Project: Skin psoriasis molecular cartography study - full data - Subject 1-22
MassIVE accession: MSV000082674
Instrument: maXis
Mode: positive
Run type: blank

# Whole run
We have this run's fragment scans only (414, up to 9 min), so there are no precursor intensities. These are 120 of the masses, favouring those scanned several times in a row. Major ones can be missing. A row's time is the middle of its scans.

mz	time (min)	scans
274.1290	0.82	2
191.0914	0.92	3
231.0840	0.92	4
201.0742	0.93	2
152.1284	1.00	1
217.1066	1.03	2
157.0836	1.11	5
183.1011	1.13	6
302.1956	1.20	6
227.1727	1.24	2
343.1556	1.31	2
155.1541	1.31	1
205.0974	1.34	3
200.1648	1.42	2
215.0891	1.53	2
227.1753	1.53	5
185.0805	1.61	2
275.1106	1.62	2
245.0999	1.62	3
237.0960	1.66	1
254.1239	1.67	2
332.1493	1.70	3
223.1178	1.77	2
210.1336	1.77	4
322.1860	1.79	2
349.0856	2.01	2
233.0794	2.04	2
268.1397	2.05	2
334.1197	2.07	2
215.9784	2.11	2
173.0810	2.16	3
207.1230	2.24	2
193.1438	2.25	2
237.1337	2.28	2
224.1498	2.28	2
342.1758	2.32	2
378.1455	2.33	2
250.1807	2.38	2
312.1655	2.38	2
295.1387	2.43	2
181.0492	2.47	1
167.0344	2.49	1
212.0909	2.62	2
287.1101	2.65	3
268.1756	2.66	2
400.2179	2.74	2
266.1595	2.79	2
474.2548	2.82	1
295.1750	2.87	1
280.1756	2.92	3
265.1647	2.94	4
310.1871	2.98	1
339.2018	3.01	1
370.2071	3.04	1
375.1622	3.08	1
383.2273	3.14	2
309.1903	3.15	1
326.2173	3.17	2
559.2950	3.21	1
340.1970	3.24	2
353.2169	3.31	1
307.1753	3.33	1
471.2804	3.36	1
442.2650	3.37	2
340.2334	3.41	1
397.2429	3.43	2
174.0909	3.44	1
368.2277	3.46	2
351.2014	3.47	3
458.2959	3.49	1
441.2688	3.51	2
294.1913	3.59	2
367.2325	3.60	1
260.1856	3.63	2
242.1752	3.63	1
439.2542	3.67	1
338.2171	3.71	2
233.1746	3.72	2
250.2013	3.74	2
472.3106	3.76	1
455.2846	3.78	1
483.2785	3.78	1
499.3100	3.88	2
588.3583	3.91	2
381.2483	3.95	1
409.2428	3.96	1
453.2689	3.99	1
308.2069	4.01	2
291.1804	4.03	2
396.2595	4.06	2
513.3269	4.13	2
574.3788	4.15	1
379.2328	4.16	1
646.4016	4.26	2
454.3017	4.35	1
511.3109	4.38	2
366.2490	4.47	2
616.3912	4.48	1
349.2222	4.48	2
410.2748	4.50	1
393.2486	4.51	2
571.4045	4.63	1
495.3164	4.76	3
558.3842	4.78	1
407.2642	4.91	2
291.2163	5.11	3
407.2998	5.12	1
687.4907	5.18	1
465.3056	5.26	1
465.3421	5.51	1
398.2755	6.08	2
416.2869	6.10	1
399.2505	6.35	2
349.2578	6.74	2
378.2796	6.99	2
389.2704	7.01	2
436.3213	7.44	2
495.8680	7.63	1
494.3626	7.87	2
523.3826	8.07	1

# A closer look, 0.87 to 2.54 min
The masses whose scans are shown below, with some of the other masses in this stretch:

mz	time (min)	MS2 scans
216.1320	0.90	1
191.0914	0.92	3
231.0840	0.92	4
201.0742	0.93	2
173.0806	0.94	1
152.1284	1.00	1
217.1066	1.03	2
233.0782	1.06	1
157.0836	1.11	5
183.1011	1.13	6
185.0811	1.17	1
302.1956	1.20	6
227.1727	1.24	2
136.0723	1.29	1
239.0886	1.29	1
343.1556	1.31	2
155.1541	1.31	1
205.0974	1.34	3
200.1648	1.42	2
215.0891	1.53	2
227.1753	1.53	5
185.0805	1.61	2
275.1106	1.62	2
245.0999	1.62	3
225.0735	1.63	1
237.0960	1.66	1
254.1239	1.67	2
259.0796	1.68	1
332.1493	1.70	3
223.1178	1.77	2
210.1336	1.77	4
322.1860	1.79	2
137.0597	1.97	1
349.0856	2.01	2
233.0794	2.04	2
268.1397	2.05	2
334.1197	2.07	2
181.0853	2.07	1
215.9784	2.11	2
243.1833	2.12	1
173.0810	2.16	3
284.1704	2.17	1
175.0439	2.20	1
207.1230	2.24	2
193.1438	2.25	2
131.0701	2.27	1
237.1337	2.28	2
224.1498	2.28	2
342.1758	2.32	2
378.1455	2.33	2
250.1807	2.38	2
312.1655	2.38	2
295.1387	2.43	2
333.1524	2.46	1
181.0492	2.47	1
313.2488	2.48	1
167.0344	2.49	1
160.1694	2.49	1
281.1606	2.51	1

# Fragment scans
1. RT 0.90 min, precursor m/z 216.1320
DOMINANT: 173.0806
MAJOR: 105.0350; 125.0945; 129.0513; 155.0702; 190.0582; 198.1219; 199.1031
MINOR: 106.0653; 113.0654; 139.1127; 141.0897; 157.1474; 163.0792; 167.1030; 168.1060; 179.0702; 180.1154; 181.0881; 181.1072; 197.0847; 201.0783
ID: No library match. No formula scored well. Neutral losses: H2O to 198.1219. Low-mass fragments fit 139.1127 C9H15O+.

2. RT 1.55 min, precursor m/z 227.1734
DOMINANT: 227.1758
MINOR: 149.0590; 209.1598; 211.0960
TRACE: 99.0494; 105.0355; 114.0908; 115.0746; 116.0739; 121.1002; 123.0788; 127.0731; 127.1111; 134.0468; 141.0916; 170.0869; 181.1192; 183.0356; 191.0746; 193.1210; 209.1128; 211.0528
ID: Tentative composition C12H23N2O2+. A better scan would help confirm this.

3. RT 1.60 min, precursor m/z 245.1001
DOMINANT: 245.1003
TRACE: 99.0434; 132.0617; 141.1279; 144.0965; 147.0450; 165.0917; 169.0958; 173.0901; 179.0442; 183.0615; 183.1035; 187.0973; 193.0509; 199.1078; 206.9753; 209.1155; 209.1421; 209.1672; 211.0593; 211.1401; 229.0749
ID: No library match. No formula scored well. Neutral losses: C6H10O4 to 99.0434.

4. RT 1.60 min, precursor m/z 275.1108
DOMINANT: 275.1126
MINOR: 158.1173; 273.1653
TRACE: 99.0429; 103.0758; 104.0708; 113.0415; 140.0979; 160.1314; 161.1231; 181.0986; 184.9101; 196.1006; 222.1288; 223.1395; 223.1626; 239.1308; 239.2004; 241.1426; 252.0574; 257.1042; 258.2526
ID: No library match. No formula scored well. Low-mass fragments fit 104.0708 C4H10NO2+, 103.0758 C5H11O2+.

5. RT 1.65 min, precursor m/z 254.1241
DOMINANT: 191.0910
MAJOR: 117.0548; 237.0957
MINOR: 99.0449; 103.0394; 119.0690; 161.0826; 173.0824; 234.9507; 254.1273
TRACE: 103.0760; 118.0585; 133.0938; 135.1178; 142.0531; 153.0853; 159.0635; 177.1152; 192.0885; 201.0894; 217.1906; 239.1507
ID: Tentative composition C10H16N5O3+.

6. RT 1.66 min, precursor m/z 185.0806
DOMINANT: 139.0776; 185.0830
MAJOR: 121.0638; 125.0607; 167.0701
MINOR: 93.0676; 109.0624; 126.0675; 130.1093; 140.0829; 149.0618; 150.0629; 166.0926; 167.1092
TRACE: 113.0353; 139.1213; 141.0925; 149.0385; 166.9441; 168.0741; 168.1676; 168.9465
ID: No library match. No formula scored well. Neutral losses: H2O to 167.0701, C2H4O2 to 125.0607, CH2O2 + H2O to 121.0638. Low-mass fragments fit 125.0607 C7H9O2+.

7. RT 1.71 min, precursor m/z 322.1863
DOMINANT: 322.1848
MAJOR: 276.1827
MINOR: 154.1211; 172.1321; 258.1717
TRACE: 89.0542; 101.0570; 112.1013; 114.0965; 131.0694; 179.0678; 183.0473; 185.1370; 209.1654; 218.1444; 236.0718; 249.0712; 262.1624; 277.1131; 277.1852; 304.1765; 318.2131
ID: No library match. No formula scored well. Neutral losses: H2O to 304.1765, CH2O2 + H2O to 258.1717.

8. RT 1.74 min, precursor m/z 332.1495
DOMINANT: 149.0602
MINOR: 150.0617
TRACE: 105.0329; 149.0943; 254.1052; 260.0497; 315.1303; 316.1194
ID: Tentatively Diethylene glycol dibenzoate, O=C(OCCOCCOC(=O)c1ccccc1)c1ccccc1 (C18H18O5, [M+NH4]+). The call may need more than this one scan.
Fragment ions: 149.0602 C9H9O2+; 105.0329 C7H5O+
Structure candidates for C18H18O5 [M+NH4]+, most likely first: Diethylene glycol dibenzoate, O=C(OCCOCCOC(=O)c1ccccc1)c1ccccc1, p=0.54; not listed, p=0.46

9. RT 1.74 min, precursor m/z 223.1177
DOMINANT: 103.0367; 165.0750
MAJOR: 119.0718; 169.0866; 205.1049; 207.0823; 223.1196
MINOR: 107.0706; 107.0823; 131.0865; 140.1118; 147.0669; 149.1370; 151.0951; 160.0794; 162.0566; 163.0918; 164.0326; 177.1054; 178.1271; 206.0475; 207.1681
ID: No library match. No formula scored well. Neutral losses: 3 H2O to 169.0866. Low-mass fragments fit 131.0865 C10H11+, 107.0706 C4H11O3+.

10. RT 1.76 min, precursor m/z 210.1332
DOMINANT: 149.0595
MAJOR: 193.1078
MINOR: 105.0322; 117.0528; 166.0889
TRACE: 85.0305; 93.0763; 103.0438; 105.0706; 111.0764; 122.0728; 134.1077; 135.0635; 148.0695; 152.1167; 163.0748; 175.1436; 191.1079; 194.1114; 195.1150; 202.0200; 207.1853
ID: Tentative composition C8H20NO5+. The call may need more than this one scan. Some main peaks are unassigned, so the spectrum may be mixed.

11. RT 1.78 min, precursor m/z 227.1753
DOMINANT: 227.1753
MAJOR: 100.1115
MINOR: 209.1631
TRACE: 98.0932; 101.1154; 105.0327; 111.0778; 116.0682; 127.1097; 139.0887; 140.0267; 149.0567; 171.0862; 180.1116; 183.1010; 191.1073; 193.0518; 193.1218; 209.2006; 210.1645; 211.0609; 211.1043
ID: C12H23N2O2+; most likely C12H22N2O2 as [M+H]+. No structure assigned.
Fragment ions: 227.1753 C12H23N2O2+ (precursor); 209.1631 C12H21N2O+ (H2O lost); 105.0327 C7H5O+; 100.1115 C6H14N+

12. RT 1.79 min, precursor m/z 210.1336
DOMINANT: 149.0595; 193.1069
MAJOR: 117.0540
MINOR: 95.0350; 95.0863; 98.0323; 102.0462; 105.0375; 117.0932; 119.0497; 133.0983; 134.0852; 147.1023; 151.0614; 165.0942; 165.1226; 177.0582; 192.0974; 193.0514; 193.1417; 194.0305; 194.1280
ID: Tentative composition C8H20NO5+. The call may need more than this one scan. Some main peaks are unassigned, so the spectrum may be mixed.

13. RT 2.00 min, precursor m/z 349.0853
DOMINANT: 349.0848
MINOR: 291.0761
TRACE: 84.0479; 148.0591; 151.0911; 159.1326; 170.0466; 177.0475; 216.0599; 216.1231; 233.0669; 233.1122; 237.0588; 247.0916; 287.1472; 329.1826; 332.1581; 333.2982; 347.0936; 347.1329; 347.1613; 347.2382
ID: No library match. No formula scored well.

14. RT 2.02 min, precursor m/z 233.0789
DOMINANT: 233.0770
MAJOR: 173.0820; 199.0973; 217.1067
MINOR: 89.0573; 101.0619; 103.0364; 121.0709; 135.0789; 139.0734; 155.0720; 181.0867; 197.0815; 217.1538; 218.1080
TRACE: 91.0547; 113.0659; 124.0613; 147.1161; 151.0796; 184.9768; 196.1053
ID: Tentative composition C11H14NaO4+. The call may need more than this one scan.

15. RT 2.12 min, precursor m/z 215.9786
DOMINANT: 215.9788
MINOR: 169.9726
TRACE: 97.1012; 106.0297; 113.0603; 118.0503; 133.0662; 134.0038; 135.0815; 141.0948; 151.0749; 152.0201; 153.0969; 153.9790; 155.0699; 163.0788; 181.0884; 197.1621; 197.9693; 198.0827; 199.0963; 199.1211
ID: C7H6NO3S2+; most likely C7H5NO3S2 as [M+H]+. No structure assigned.

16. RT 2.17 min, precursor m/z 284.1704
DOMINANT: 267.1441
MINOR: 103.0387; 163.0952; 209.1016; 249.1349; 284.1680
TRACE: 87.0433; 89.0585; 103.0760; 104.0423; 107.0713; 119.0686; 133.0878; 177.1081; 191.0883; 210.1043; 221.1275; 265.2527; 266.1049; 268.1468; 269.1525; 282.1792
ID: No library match. Ranked ion formulas (unconfirmed): C11H26NO7+ 0.72. If C11H26NO7+: fragments: 267.1441 C11H23O7+, 249.1349 C11H21O6+, 209.1016 C8H17O6+, 163.0952 C7H15O4+, 103.0760 C5H11O2+, 103.0387 C4H7O3+, 89.0585 C4H9O2+, 87.0433 C4H7O2+. Neutral losses: NH3 to 267.1441.

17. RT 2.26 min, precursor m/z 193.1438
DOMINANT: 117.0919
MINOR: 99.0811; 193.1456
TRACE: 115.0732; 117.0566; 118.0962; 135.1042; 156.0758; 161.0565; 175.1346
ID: Tentative composition C9H21O4+. A better scan would help confirm this.
Fragment ions: 117.0919 C6H13O2+ (C3H8O2 lost); 99.0811 C6H11O+

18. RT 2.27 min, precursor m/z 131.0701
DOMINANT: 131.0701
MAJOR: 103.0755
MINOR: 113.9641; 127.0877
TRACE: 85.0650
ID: C6H11O3+; most likely C6H10O3 as [M+H]+. No structure assigned.
Fragment ions: 131.0701 C6H11O3+ (precursor); 103.0755 C5H11O2+ (CO lost); 85.0650 C5H9O+ (CH2O2 lost)
Structure candidates for C6H10O3 [M+H]+, most likely first: 3-hydroxy-4-methyloxan-2-one, CC1CCOC(=O)C1O, p=0.18; (2-propyloxiran-2-yl) formate, CCCC1(OC=O)CO1, p=0.15; [(4S)-4-methyloxolan-3-yl] formate, CC1COCC1OC=O, p=0.10; not listed, p=0.57

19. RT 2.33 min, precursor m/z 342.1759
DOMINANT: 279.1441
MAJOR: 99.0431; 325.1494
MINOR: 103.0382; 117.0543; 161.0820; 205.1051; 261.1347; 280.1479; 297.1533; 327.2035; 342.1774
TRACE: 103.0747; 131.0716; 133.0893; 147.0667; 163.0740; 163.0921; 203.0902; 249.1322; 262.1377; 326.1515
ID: C13H28NO9+; most likely C13H24O9 as [M+NH4]+. No structure assigned.
Fragment ions: 325.1494 C13H25O9+ (NH3 lost); 297.1533 C12H25O8+ (CH3NO lost); 279.1441 C12H23O7+ (CH5NO2 lost); 261.1347 C12H21O6+; 249.1322 C11H21O6+ (C2H7NO3 lost); 163.0740 C10H11O2+; 117.0543 C5H9O3+; 103.0747 C5H11O2+; 103.0382 C4H7O3+; 99.0431 C5H7O2+

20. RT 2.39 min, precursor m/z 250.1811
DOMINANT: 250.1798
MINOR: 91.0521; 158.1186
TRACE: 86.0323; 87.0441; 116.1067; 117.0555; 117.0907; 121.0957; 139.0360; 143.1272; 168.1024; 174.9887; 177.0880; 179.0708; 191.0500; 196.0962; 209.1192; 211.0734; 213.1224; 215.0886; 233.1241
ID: Tentative composition C15H24NO2+.

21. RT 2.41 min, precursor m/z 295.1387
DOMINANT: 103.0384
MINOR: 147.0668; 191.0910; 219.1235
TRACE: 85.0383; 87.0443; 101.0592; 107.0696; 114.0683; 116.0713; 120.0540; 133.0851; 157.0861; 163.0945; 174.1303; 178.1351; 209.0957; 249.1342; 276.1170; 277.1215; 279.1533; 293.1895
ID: Tentative composition C12H23O8+. This ion alone may not settle the call.
Fragment ions: 249.1342 C11H21O6+ (CH2O2 lost); 219.1235 C10H19O5+ (C2H4O3 lost); 191.0910 C8H15O5+; 133.0851 C6H13O3+; 107.0696 C4H11O3+; 103.0384 C4H7O3+; 101.0592 C5H9O2+

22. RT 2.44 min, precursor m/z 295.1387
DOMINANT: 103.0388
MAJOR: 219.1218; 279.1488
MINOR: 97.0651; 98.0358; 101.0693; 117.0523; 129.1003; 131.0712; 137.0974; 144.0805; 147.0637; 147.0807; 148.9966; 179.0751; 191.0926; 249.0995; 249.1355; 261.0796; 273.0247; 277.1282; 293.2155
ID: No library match. No formula scored well. Neutral losses: H2O to 277.1282. Low-mass fragments fit 103.0388 C4H7O3+.

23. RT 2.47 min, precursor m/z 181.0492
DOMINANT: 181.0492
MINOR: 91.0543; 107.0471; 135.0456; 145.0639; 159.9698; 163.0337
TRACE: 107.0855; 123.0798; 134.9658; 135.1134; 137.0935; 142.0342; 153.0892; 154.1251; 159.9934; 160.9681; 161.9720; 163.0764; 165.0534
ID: C9H9O4+; most likely C9H8O4 as [M+H]+. No structure assigned.

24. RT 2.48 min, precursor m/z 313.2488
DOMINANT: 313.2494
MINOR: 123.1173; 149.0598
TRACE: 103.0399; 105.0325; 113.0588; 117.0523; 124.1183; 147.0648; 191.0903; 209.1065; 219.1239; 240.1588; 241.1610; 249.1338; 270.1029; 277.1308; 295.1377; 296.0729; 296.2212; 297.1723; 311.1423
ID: Tentative composition C17H33N2O3+.
Fragment ions: 313.2494 C17H33N2O3+ (precursor); 296.2212 C17H30NO3+ (NH3 lost); 240.1588 C13H22NO3+ (C4H11N lost); 149.0598 C9H9O2+; 123.1173 C9H15+; 113.0588 C6H9O2+; 105.0325 C7H5O+; 103.0399 C4H7O3+
Structure candidates for C17H32N2O3 [M+H]+, most likely first: CC1(C)CC(NC(=O)CCCCCCC(=O)O)CC(C)(C)N1 (in silico), p=0.11; not listed, p=0.89

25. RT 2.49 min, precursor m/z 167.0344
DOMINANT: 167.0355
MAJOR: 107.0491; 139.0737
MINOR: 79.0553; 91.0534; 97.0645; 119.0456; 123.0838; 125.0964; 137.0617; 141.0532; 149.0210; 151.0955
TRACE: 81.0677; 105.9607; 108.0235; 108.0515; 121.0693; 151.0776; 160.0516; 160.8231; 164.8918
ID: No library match. No formula scored well. Low-mass fragments fit 79.0553 C6H7+.

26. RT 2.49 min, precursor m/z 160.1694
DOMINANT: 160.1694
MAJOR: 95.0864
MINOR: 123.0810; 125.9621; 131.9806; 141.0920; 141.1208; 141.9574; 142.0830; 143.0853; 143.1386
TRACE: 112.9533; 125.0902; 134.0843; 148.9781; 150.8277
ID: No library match. No formula scored well.

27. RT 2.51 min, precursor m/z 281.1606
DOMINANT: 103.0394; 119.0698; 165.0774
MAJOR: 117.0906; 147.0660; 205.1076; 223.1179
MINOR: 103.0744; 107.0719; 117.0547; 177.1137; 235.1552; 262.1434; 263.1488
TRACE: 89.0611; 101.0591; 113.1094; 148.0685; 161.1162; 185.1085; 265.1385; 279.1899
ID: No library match. Ranked ion formulas (unconfirmed): C13H21N4O3+ 0.55. Top candidate: [M+H]+ of C13H20N4O3. If C13H21N4O3+: fragment formulas: 235.1552 C12H19N4O+, 223.1179 C10H15N4O2+, 205.1076 C10H13N4O+, 185.1085 C12H13N2+, 165.0774 C7H9N4O+, 161.1162 C8H17O3+, 147.0660 C7H7N4+, 119.0698 C5H11O3+, 117.0906 C6H13O2+, 117.0547 C5H9O3+, 103.0744 C5H11O2+, 103.0394 C4H7O3+, 101.0591 C5H9O2+. Neutral losses: CH2O2 to 235.1552.

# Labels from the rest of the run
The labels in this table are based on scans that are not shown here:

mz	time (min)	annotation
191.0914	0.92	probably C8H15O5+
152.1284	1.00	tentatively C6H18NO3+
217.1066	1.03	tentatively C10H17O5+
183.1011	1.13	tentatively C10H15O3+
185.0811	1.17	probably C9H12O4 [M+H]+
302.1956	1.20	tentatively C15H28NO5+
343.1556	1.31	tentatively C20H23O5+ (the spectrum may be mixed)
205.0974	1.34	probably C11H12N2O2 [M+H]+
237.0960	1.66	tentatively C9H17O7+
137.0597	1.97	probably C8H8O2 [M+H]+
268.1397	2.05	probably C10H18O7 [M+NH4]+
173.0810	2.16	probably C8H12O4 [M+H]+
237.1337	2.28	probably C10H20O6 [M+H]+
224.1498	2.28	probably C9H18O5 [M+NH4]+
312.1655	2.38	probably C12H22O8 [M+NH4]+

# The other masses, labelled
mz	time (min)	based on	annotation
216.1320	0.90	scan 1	unlabelled
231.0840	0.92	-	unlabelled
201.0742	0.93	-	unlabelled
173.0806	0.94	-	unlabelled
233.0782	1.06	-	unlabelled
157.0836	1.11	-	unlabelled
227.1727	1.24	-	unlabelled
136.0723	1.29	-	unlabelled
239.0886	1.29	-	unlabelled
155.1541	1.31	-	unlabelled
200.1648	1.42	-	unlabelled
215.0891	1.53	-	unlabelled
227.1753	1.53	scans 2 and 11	probably C12H22N2O2 [M+H]+
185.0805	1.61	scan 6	unlabelled
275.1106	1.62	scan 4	unlabelled
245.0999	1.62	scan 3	unlabelled
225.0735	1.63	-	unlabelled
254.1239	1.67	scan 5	tentatively C10H16N5O3+
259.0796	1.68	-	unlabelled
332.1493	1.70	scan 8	tentatively Diethylene glycol dibenzoate, C18H18O5 [M+NH4]+, usually a lab contaminant
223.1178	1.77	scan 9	unlabelled
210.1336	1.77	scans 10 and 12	tentatively C8H20NO5+ (the spectrum may be mixed)
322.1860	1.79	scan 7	unlabelled
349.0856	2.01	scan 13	unlabelled
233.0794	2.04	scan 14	tentatively C11H14NaO4+
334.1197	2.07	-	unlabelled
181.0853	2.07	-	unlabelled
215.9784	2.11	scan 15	probably C7H5NO3S2 [M+H]+
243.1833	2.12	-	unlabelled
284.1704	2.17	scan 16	unlabelled
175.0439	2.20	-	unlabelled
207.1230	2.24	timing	probably [M+H]+ of the molecule that gives 224.1498 (C9H18O5)
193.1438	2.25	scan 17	tentatively C9H21O4+
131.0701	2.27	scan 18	probably C6H10O3 [M+H]+
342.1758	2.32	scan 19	probably C13H24O9 [M+NH4]+
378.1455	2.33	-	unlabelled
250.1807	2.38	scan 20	tentatively C15H24NO2+
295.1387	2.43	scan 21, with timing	probably [M+H]+ of the molecule that gives 312.1655 (C12H22O8)
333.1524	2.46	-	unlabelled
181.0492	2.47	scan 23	probably C9H8O4 [M+H]+
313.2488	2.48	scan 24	tentatively C17H33N2O3+
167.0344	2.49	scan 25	unlabelled
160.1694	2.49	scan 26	unlabelled
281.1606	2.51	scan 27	unlabelled

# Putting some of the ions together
- At 2.28 min, 2 masses probably come from one molecule, C9H18O5: 224.1498 [M+NH4]+ and 207.1230 [M+H]+.
- At 2.38 min, 2 masses probably come from one molecule, C12H22O8: 312.1655 [M+NH4]+ and 295.1387 [M+H]+.